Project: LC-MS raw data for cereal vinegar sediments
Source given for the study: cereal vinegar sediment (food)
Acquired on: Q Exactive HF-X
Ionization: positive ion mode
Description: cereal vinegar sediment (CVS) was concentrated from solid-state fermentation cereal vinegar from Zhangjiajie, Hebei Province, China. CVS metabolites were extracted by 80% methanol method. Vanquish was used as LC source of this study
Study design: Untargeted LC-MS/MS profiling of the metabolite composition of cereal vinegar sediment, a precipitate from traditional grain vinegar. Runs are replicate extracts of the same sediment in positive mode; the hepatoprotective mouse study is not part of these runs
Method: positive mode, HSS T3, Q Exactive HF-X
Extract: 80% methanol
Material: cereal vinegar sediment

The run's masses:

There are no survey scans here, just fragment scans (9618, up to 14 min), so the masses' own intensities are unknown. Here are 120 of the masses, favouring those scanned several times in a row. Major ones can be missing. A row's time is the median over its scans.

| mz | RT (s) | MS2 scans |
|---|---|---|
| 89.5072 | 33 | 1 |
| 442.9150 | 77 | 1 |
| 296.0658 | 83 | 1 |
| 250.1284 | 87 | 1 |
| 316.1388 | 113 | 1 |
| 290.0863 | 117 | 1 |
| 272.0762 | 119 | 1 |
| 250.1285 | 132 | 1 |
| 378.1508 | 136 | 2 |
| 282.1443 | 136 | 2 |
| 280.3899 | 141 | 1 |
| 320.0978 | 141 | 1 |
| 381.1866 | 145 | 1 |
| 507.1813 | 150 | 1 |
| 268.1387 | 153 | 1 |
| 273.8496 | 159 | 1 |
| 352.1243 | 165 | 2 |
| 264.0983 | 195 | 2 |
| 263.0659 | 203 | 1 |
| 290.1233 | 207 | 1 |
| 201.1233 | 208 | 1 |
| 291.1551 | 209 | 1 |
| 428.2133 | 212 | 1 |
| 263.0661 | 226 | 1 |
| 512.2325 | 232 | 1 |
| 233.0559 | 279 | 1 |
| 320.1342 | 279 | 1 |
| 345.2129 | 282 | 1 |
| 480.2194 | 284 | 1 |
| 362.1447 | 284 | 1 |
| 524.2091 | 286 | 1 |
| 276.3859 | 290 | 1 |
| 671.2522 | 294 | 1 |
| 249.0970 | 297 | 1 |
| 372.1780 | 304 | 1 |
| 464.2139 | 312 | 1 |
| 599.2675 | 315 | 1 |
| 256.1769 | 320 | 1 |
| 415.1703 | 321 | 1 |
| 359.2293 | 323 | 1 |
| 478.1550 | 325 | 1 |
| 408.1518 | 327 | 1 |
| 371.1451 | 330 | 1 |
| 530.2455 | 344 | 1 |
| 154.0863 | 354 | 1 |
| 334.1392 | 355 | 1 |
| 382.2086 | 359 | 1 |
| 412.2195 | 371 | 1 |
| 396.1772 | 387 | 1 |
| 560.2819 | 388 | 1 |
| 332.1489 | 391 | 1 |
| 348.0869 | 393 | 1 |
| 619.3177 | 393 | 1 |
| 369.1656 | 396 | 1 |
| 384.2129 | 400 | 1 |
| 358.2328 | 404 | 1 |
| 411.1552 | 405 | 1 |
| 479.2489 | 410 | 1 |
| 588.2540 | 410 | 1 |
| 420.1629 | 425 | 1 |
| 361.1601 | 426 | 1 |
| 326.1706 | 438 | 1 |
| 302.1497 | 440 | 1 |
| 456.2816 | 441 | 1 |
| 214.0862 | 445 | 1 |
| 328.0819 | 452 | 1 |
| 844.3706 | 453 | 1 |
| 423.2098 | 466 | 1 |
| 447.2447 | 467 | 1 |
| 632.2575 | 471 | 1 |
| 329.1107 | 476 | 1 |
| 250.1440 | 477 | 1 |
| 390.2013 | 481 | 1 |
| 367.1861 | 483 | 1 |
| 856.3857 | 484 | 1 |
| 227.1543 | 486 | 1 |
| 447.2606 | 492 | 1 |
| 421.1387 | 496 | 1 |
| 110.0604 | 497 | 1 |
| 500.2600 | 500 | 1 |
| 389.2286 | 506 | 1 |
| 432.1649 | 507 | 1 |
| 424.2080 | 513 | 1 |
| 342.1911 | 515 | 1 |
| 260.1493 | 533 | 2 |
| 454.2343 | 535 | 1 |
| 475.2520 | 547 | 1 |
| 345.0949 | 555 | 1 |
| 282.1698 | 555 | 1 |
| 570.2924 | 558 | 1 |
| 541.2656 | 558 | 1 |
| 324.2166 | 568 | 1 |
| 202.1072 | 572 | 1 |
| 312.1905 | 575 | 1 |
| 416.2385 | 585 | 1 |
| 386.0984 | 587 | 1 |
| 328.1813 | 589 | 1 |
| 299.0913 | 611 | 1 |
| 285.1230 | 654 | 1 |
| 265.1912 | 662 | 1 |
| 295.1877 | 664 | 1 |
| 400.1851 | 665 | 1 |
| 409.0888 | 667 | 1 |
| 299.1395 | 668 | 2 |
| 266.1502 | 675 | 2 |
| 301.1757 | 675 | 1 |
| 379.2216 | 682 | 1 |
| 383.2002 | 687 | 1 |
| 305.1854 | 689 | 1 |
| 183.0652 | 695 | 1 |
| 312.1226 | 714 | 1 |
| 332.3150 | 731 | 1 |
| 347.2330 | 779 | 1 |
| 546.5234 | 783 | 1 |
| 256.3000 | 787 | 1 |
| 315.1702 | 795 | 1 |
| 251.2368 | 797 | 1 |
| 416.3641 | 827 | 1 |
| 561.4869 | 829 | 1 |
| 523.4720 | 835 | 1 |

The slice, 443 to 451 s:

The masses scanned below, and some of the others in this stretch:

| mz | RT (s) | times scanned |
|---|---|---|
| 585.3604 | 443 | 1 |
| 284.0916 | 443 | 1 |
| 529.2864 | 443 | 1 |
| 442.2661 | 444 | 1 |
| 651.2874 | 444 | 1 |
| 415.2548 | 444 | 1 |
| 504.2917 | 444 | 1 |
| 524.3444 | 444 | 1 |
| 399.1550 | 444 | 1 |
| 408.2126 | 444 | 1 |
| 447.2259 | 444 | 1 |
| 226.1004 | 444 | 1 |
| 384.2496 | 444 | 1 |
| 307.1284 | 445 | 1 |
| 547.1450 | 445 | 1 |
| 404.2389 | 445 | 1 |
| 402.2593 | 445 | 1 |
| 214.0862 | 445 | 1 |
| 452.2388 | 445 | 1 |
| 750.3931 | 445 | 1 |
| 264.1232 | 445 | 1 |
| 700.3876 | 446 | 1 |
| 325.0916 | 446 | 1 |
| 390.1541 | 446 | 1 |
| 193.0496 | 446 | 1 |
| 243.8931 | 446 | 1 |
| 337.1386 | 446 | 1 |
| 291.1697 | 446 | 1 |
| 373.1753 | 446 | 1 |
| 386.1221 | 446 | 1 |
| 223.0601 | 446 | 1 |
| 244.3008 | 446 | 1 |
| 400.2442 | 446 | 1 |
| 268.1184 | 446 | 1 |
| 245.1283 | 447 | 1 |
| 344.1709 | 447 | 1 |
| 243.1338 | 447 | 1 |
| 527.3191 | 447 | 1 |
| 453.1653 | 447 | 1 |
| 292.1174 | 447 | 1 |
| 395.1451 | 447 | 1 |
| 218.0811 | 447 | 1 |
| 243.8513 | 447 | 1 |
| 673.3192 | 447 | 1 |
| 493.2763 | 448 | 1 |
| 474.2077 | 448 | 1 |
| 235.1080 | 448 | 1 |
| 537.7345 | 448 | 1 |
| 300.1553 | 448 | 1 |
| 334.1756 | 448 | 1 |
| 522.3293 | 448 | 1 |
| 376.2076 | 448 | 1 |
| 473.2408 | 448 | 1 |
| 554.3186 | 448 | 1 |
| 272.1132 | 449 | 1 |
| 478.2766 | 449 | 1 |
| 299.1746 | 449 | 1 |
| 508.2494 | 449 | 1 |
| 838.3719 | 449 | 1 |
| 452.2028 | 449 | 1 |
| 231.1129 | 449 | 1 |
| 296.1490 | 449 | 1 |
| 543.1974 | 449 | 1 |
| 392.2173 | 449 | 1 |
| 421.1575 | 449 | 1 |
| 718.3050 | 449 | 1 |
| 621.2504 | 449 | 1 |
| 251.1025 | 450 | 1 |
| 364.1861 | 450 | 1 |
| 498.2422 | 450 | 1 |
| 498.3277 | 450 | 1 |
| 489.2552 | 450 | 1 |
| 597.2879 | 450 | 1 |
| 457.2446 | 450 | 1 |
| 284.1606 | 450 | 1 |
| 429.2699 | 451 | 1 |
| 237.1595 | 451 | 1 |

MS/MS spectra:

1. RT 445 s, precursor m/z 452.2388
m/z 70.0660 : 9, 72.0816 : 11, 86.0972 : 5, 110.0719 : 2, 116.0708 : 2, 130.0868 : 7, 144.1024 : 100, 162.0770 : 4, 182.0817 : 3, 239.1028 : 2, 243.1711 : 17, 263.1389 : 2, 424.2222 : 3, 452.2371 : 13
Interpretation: Composition C22H34N3O7+; not identified further. Class: Carboxylic acids and derivatives.
Fragment ions: 70.0660 C4H8N+; 72.0816 C4H10N+; 86.0972 C5H12N+; 130.0868 C6H12NO2+; 144.1024 C7H14NO2+; 162.0770 C6H12NO4+; 243.1711 C12H23N2O3+; 452.2371 C22H34N3O7+ (precursor)

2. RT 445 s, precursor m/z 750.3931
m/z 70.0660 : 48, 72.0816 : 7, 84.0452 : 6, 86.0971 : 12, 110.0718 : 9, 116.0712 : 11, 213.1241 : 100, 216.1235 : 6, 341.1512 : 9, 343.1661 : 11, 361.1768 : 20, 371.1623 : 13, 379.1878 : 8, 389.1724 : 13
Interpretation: Low-mass fragments fit 116.0712 C5H10NO2+, 110.0718 C5H8N3+, 86.0971 C5H12N+, 84.0452 C4H6NO+, 72.0816 C4H10N+, 70.0660 C4H8N+. Often a marker: 70.0660 (proline immonium); isomers are possible.

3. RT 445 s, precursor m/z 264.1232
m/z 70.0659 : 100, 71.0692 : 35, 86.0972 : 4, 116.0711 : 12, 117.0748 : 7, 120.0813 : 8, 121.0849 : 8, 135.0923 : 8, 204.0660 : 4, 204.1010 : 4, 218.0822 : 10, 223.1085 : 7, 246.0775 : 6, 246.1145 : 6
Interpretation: Ion C14H18NO4+, likely [M+H]+ of C14H17NO4; structure open.
Fragment ions: 70.0659 C4H8N+; 116.0711 C5H10NO2+; 120.0813 C8H10N+; 204.0660 C11H10NO3+; 218.0822 C12H12NO3+; 246.1145 C14H16NO3+

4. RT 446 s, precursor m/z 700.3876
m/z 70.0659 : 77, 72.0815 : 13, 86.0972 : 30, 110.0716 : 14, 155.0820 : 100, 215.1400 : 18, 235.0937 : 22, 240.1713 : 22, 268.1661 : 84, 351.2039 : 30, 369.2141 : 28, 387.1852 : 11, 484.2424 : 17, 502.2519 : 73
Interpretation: Low-mass fragments fit 155.0820 C7H11N2O2+, 110.0716 C5H8N3+, 86.0972 C5H12N+, 72.0815 C4H10N+, 70.0659 C4H8N+. Often a marker: 86.0972 (leucine or isoleucine immonium), 70.0659 (proline immonium); isomers are possible.

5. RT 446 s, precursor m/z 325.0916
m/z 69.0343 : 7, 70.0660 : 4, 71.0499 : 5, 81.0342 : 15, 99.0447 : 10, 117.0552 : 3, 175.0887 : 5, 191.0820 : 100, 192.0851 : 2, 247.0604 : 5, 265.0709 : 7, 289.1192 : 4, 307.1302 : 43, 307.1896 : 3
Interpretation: Low-mass fragments fit 99.0447 C5H7O2+, 81.0342 C5H5O+, 69.0343 C4H5O+.

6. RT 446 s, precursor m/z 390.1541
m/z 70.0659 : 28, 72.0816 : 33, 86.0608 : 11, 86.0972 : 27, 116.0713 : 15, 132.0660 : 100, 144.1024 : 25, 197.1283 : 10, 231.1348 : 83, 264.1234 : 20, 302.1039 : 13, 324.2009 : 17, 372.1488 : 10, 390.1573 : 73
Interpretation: Best ion formula, uncertain: C20H24NO7+.
Fragment ions: 70.0659 C4H8N+; 72.0816 C4H10N+; 86.0608 C4H8NO+; 86.0972 C5H12N+; 116.0713 C5H10NO2+; 132.0660 C5H10NO3+; 144.1024 C7H14NO2+; 264.1234 C14H18NO4+; 302.1039 C16H16NO5+; 390.1573 C20H24NO7+ (precursor)

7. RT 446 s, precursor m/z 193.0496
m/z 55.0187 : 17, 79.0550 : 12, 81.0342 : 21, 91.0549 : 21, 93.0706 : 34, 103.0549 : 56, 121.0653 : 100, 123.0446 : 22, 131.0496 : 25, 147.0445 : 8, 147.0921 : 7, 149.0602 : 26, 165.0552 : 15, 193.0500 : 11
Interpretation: Level 3: related to the [M+H-H2O]+ ion of Genipin, COC(=O)C1=COC(O)C2C(CO)=CCC12, with -CH4 (-16.0313 Da). Ion formula C10H9O4+. Treat the relationship as a lead only.
Fragment ions: 55.0187 C3H3O+; 79.0550 C6H7+; 81.0342 C5H5O+; 91.0549 C7H7+; 93.0706 C7H9+; 103.0549 C8H7+; 121.0653 C8H9O+; 131.0496 C9H7O+; 147.0445 C9H7O2+; 149.0602 C9H9O2+; 165.0552 C9H9O3+; 193.0500 C10H9O4+ (precursor)

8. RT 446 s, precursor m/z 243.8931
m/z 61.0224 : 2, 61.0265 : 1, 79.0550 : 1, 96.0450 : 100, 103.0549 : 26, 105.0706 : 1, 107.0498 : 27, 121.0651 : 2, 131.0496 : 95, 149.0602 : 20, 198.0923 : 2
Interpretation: No confident match or formula.

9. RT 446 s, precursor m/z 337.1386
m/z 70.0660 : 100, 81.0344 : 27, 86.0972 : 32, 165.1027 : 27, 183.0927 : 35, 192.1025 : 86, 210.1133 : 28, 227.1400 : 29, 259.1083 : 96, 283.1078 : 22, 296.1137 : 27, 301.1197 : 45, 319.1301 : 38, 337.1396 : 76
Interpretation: Likely calcium adduct ion: CaC10H25N4O6+.

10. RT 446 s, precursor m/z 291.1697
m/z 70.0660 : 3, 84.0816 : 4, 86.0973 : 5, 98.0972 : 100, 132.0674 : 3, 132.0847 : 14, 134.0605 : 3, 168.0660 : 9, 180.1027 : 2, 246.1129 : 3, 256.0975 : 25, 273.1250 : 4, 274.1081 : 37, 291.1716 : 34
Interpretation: Best ion formula, uncertain: C16H23N2O3+.
Fragment ions: 86.0973 C5H12N+; 98.0972 C6H12N+; 168.0660 C8H10NO3+; 291.1716 C16H23N2O3+ (precursor)

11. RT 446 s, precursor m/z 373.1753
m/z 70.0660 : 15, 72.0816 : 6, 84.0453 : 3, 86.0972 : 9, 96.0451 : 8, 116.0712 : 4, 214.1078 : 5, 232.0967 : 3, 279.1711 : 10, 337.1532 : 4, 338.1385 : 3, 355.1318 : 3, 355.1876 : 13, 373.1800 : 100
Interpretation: Low-mass fragments fit 116.0712 C5H10NO2+, 96.0451 C5H6NO+, 86.0972 C5H12N+, 84.0453 C4H6NO+, 72.0816 C4H10N+, 70.0660 C4H8N+. Often a marker: 86.0972 (leucine or isoleucine immonium), 84.0453 (glutamate or glutamine fragment), 70.0660 (proline immonium); isomers are possible.

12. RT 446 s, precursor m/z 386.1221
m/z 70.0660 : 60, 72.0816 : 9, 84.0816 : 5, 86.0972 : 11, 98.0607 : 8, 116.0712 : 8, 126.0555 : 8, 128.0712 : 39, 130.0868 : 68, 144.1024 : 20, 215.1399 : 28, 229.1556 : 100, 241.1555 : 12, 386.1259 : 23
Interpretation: Low-mass fragments fit 144.1024 C7H14NO2+, 130.0868 C6H12NO2+, 128.0712 C6H10NO2+, 126.0555 C6H8NO2+, 116.0712 C5H10NO2+, 98.0607 C5H8NO+, 86.0972 C5H12N+, 84.0816 C5H10N+, 72.0816 C4H10N+, 70.0660 C4H8N+. Often a marker: 70.0660 (proline immonium); isomers are possible. Candidate ion formulas, none certain: C12H24N3O9S+ 0.33.

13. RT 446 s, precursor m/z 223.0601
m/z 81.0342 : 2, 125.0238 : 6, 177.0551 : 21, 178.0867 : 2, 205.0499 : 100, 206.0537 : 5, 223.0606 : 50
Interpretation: Ion C11H11O5+, likely [M+H]+ of C11H10O5; structure open.
Fragment ions: 125.0238 C6H5O3+; 177.0551 C10H9O3+; 205.0499 C11H9O4+; 223.0606 C11H11O5+ (precursor)

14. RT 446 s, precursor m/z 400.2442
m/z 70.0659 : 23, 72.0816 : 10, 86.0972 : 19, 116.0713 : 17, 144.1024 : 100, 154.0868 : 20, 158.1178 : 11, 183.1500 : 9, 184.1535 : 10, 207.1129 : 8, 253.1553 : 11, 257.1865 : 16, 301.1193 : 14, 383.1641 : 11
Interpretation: Ion C19H34N3O6+, likely [M+H]+ of C19H33N3O6; structure open.
Fragment ions: 70.0659 C4H8N+; 72.0816 C4H10N+; 86.0972 C5H12N+; 116.0713 C5H10NO2+; 144.1024 C7H14NO2+; 154.0868 C8H12NO2+; 158.1178 C8H16NO2+; 183.1500 C10H19N2O+; 207.1129 C11H15N2O2+; 253.1553 C13H21N2O3+; 257.1865 C13H25N2O3+

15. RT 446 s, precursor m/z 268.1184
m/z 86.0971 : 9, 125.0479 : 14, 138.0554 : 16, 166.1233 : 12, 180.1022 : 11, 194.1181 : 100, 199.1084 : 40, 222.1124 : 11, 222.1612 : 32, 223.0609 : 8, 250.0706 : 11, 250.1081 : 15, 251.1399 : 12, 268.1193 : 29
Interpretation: Ion C13H18NO5+, likely [M+H]+ of C13H17NO5; structure open.
Fragment ions: 86.0971 C5H12N+; 125.0479 C6H7NO2+•; 138.0554 C7H8NO2+; 166.1233 C10H16NO+; 180.1022 C10H14NO2+; 194.1181 C11H16NO2+; 223.0609 C11H11O5+; 250.1081 C13H16NO4+; 268.1193 C13H18NO5+ (precursor)

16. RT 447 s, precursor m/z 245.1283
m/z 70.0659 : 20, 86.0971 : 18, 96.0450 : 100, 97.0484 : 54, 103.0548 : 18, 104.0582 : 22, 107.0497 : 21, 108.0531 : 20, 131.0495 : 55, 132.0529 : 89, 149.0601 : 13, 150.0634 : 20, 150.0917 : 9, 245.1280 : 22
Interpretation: Composition C14H17N2O2+; not identified further.
Fragment ions: 70.0659 C4H8N+; 86.0971 C5H12N+; 96.0450 C5H6NO+; 103.0548 C8H7+; 107.0497 C7H7O+; 131.0495 C9H7O+; 149.0601 C9H9O2+; 150.0917 C9H12NO+; 245.1280 C14H17N2O2+ (precursor)
Chance of each structure for C14H16N2O2 [M+H]+: cyclo(L-Phe-D-Pro), O=C1NC(Cc2ccccc2)C(=O)N2CCCC12 13%; N-(2-oxopiperidin-3-yl)-3-phenylprop-2-enamide, O=C(C=Cc1ccccc1)NC1CCCNC1=O 3%; other 84%

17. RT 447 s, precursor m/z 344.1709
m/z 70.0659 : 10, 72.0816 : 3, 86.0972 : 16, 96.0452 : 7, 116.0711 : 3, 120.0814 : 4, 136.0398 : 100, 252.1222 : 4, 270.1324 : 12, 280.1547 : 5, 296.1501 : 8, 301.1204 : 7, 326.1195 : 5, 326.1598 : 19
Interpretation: The ion is best explained as C16H26NO7+.
Fragment ions: 70.0659 C4H8N+; 86.0972 C5H12N+; 96.0452 C5H6NO+; 120.0814 C8H10N+; 136.0398 C7H6NO2+; 280.1547 C15H22NO4+; 296.1501 C15H22NO5+

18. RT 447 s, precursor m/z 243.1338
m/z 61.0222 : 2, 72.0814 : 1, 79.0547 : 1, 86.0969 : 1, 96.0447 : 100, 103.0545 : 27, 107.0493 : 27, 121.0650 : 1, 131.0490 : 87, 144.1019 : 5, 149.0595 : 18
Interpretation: Composition C11H19N2O4+; not identified further. Another ion of the same compound would help confirm this.
Fragment ions: 96.0447 C5H6NO+; 103.0545 C8H7+; 107.0493 C7H7O+; 131.0490 C9H7O+; 144.1019 C7H14NO2+; 149.0595 C9H9O2+

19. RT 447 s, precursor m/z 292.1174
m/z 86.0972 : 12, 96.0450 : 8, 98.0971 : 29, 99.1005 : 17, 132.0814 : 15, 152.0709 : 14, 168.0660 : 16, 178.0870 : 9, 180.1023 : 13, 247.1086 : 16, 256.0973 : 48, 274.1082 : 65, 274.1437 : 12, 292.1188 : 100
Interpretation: Composition C15H18NO5+; not identified further.
Fragment ions: 86.0972 C5H12N+; 96.0450 C5H6NO+; 98.0971 C6H12N+; 132.0814 C9H10N+; 152.0709 C8H10NO2+; 168.0660 C8H10NO3+; 178.0870 C10H12NO2+; 180.1023 C10H14NO2+; 256.0973 C15H14NO3+; 274.1082 C15H16NO4+; 292.1188 C15H18NO5+ (precursor)

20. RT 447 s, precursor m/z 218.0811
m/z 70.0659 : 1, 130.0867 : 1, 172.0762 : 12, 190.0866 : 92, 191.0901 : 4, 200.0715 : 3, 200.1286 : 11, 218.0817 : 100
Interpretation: Composition C12H12NO3+; not identified further.
Fragment ions: 172.0762 C11H10NO+; 190.0866 C11H12NO2+; 218.0817 C12H12NO3+ (precursor)

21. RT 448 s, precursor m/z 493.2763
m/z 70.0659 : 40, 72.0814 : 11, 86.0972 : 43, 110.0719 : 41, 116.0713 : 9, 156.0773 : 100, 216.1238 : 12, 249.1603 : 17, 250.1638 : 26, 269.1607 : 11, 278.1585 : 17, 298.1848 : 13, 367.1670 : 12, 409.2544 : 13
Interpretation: Best ion formula, uncertain: C23H37N6O6+.
Fragment ions: 70.0659 C4H8N+; 72.0814 C4H10N+; 86.0972 C5H12N+; 110.0719 C5H8N3+; 116.0713 C5H10NO2+; 156.0773 C6H10N3O2+; 216.1238 C10H18NO4+; 249.1603 C14H21N2O2+; 367.1670 C21H23N2O4+

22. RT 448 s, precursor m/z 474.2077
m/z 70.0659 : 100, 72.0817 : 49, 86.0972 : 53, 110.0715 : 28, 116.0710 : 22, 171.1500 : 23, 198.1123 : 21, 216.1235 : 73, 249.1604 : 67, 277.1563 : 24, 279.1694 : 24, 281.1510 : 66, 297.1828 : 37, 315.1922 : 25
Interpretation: Low-mass fragments fit 171.1500 C9H19N2O+, 116.0710 C5H10NO2+, 110.0715 C5H8N3+, 86.0972 C5H12N+, 72.0817 C4H10N+, 70.0659 C4H8N+. Often a marker: 110.0715 (histidine immonium), 86.0972 (leucine or isoleucine immonium), 70.0659 (proline immonium); isomers are possible.

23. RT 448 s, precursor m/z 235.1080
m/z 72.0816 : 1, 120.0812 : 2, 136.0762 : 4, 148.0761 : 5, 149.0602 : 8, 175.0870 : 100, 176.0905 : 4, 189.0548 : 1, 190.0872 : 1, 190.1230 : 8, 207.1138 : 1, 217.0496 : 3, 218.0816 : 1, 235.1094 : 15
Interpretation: Ion C12H15N2O3+, likely [M+H]+ of C12H14N2O3; structure open.
Fragment ions: 148.0761 C9H10NO+; 149.0602 C9H9O2+; 175.0870 C10H11N2O+; 235.1094 C12H15N2O3+ (precursor)

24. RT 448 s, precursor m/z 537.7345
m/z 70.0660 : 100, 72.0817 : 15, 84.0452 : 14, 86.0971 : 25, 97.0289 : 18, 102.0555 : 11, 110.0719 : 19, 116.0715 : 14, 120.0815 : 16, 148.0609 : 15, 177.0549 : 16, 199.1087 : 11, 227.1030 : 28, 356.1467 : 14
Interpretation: Low-mass fragments fit 120.0815 C8H10N+, 116.0715 C5H10NO2+, 110.0719 C5H8N3+, 102.0555 C4H8NO2+, 97.0289 C5H5O2+, 86.0971 C5H12N+, 84.0452 C4H6NO+, 72.0817 C4H10N+, 70.0660 C4H8N+. Often a marker: 120.0815 (phenylalanine immonium), 110.0719 (histidine immonium), 86.0971 (leucine or isoleucine immonium); isomers are possible.

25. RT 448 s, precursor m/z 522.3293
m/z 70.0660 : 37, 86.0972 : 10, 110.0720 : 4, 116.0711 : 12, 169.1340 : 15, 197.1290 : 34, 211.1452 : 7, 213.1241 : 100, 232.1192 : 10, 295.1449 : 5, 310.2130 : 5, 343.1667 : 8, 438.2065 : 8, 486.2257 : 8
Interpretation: Ion C26H44N5O6+, likely [M+H]+ of C26H43N5O6; structure open.
Fragment ions: 70.0660 C4H8N+; 86.0972 C5H12N+; 110.0720 C5H8N3+; 116.0711 C5H10NO2+; 169.1340 C9H17N2O+; 197.1290 C10H17N2O2+; 211.1452 C11H19N2O2+; 213.1241 C10H17N2O3+; 232.1192 C10H18NO5+; 310.2130 C16H28N3O3+

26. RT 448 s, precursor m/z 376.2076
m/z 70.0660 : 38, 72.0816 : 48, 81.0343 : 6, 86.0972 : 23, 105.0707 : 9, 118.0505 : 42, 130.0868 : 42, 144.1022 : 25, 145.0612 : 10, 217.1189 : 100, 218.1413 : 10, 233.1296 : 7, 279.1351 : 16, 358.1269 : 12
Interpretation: Ion C16H30N3O7+, likely [M+H]+ of C16H29N3O7; structure open.
Fragment ions: 70.0660 C4H8N+; 72.0816 C4H10N+; 81.0343 C5H5O+; 86.0972 C5H12N+; 105.0707 C8H9+; 118.0505 C4H8NO3+; 130.0868 C6H12NO2+; 144.1022 C7H14NO2+; 145.0612 C5H9N2O3+; 217.1189 C9H17N2O4+; 233.1296 C13H17N2O2+; 279.1351 C14H19N2O4+

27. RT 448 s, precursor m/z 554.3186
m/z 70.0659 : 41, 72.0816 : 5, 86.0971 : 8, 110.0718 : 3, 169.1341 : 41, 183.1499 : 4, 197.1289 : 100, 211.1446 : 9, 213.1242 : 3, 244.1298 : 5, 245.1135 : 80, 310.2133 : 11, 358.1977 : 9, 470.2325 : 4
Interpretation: Ion C26H44N5O8+, likely [M+H]+ of C26H43N5O8; structure open.
Fragment ions: 70.0659 C4H8N+; 72.0816 C4H10N+; 86.0971 C5H12N+; 169.1341 C9H17N2O+; 183.1499 C10H19N2O+; 197.1289 C10H17N2O2+; 211.1446 C11H19N2O2+; 244.1298 C10H18N3O4+; 245.1135 C10H17N2O5+; 310.2133 C16H28N3O3+; 358.1977 C16H28N3O6+

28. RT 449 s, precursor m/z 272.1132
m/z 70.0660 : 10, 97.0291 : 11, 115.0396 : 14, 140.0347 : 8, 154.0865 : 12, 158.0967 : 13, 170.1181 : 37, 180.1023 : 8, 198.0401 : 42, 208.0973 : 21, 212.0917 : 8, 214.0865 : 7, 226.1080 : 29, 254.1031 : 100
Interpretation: Ion C12H18NO6+, likely [M+H]+ of C12H17NO6; structure open.
Fragment ions: 70.0660 C4H8N+; 97.0291 C5H5O2+; 115.0396 C5H7O3+; 140.0347 C6H6NO3+; 154.0865 C8H12NO2+; 158.0967 C11H12N+; 170.1181 C9H16NO2+; 180.1023 C10H14NO2+; 198.0401 C8H8NO5+; 208.0973 C11H14NO3+; 226.1080 C11H16NO4+; 254.1031 C12H16NO5+

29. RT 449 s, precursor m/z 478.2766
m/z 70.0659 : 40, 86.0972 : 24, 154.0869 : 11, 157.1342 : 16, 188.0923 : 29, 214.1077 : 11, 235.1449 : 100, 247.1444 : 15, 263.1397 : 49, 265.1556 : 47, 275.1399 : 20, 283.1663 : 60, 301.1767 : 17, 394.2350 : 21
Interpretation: Best ion formula, uncertain: C21H40N3O9+. This spectrum alone may not be enough to confirm it.
Fragment ions: 70.0659 C4H8N+; 86.0972 C5H12N+; 154.0869 C8H12NO2+; 157.1342 C8H17N2O+; 188.0923 C8H14NO4+; 214.1077 C10H16NO4+; 235.1449 C13H19N2O2+; 247.1444 C14H19N2O2+; 283.1663 C14H23N2O4+; 301.1767 C14H25N2O5+; 394.2350 C20H32N3O5+

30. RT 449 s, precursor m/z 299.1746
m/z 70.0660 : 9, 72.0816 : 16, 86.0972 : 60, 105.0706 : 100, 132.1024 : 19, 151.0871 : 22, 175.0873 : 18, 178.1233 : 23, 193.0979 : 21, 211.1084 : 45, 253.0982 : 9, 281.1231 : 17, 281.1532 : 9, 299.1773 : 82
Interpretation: Low-mass fragments fit 151.0871 C8H11N2O+, 132.1024 C6H14NO2+, 105.0706 C8H9+, 86.0972 C5H12N+, 72.0816 C4H10N+, 70.0660 C4H8N+. Often a marker: 86.0972 (leucine or isoleucine immonium); isomers are possible.

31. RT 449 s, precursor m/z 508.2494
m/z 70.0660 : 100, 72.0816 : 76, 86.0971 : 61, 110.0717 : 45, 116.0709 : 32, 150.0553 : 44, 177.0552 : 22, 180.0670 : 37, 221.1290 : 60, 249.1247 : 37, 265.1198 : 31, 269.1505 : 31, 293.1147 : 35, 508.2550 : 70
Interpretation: Low-mass fragments fit 116.0709 C5H10NO2+, 110.0717 C5H8N3+, 86.0971 C5H12N+, 72.0816 C4H10N+, 70.0660 C4H8N+. Often a marker: 110.0717 (histidine immonium), 86.0971 (leucine or isoleucine immonium), 70.0660 (proline immonium); isomers are possible. Candidate ion formulas, none certain: C21H38N3O11+ 0.12.

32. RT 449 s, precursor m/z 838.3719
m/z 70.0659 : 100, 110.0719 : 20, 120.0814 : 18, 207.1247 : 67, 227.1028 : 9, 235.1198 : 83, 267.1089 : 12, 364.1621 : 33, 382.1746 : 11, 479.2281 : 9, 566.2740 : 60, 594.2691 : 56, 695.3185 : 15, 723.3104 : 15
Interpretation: Low-mass fragments fit 120.0814 C8H10N+, 110.0719 C5H8N3+, 70.0659 C4H8N+. Often a marker: 120.0814 (phenylalanine immonium), 110.0719 (histidine immonium), 70.0659 (proline immonium); isomers are possible.

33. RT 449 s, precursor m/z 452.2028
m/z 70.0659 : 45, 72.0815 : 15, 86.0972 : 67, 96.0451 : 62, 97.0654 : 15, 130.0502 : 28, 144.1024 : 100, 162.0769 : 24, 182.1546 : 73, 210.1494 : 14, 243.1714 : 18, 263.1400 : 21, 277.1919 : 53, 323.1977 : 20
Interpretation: Best ion formula, uncertain: C21H30N3O8+. Another ion of the same compound would help confirm this.
Fragment ions: 70.0659 C4H8N+; 72.0815 C4H10N+; 86.0972 C5H12N+; 96.0451 C5H6NO+; 97.0654 C6H9O+; 130.0502 C5H8NO3+; 144.1024 C7H14NO2+; 162.0769 C6H12NO4+; 182.1546 C11H20NO+; 210.1494 C12H20NO2+; 243.1714 C12H23N2O3+; 263.1400 C14H19N2O3+; 277.1919 C16H25N2O2+; 323.1977 C17H27N2O4+

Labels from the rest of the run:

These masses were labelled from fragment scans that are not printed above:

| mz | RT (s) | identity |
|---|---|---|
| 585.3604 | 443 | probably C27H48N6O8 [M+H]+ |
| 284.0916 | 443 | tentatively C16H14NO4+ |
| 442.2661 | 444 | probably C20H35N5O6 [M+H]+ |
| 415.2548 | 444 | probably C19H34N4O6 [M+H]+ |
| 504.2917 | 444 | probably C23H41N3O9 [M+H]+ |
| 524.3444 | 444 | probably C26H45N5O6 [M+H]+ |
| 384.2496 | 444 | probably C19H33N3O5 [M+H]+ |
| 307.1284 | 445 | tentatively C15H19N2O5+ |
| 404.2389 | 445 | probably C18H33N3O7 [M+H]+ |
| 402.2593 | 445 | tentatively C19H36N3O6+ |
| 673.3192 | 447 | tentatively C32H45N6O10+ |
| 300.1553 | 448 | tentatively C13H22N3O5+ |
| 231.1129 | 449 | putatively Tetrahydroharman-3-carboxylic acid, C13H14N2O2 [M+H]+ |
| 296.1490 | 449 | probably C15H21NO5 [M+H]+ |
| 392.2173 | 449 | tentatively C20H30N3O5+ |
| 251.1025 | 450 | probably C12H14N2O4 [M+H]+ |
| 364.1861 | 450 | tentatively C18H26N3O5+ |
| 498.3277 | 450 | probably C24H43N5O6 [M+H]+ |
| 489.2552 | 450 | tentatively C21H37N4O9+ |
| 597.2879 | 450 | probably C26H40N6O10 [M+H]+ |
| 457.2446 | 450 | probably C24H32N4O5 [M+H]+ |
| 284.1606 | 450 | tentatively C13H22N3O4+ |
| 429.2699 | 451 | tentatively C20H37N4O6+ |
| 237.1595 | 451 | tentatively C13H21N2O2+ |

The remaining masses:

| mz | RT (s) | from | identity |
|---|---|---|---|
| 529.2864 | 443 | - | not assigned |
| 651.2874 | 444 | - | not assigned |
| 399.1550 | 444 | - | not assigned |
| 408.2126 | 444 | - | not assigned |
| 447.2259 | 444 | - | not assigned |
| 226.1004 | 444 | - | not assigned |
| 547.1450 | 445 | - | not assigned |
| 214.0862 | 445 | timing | probably [M+H-NH3]+ of the molecule that gives 231.1129 (putatively Tetrahydroharman-3-carboxylic acid) |
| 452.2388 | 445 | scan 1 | C22H34N3O7+ |
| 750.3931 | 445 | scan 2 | not assigned |
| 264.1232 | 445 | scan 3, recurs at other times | probably C14H17NO4 [M+H]+ (perhaps background, or a peak's tail) |
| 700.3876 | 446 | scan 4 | not assigned |
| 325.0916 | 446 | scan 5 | not assigned |
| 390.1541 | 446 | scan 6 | tentatively C20H24NO7+ |
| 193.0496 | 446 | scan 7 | C10H9O4+ |
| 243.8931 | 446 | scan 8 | not assigned |
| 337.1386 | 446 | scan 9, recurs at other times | probably a calcium adduct ion (perhaps background, or a peak's tail) |
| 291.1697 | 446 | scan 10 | tentatively C16H23N2O3+ |
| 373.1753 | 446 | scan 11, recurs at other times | not assigned (perhaps background, or a peak's tail) |
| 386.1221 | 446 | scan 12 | not assigned |
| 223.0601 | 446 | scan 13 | probably C11H10O5 [M+H]+ |
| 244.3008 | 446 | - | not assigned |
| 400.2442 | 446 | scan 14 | probably C19H33N3O6 [M+H]+ |
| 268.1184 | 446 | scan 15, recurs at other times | probably C13H17NO5 [M+H]+ (perhaps background, or a peak's tail) |
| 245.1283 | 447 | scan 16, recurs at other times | C14H17N2O2+ (perhaps background, or a peak's tail) |
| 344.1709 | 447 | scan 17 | C16H26NO7+ |
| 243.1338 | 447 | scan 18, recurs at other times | probably C11H19N2O4+ (perhaps background, or a peak's tail) |
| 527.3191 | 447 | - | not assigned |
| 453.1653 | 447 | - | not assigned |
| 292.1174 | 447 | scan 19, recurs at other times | C15H18NO5+ (perhaps background, or a peak's tail) |
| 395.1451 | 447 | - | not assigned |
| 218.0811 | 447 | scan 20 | C12H12NO3+ |
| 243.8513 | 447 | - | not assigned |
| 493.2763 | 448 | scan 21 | tentatively C23H37N6O6+ |
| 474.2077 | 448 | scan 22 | not assigned |
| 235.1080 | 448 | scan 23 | probably C12H14N2O3 [M+H]+ |
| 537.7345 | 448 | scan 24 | not assigned |
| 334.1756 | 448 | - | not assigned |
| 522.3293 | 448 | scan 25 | probably C26H43N5O6 [M+H]+ |
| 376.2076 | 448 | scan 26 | probably C16H29N3O7 [M+H]+ |
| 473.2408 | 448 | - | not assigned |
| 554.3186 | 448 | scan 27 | probably C26H43N5O8 [M+H]+ |
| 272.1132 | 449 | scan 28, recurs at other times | probably C12H17NO6 [M+H]+ (perhaps background, or a peak's tail) |
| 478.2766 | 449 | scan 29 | tentatively C21H40N3O9+ |
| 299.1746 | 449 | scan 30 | not assigned |
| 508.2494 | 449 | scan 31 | not assigned |
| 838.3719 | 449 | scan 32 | not assigned |
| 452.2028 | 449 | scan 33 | tentatively C21H30N3O8+ |
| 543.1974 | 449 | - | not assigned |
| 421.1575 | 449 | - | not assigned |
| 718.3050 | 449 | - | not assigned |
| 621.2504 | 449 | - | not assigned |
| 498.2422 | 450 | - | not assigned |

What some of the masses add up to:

- At 449 s, 2 masses probably come from one molecule, putatively Tetrahydroharman-3-carboxylic acid (C13H14N2O2): 231.1129 [M+H]+ and 214.0862 [M+H-NH3]+.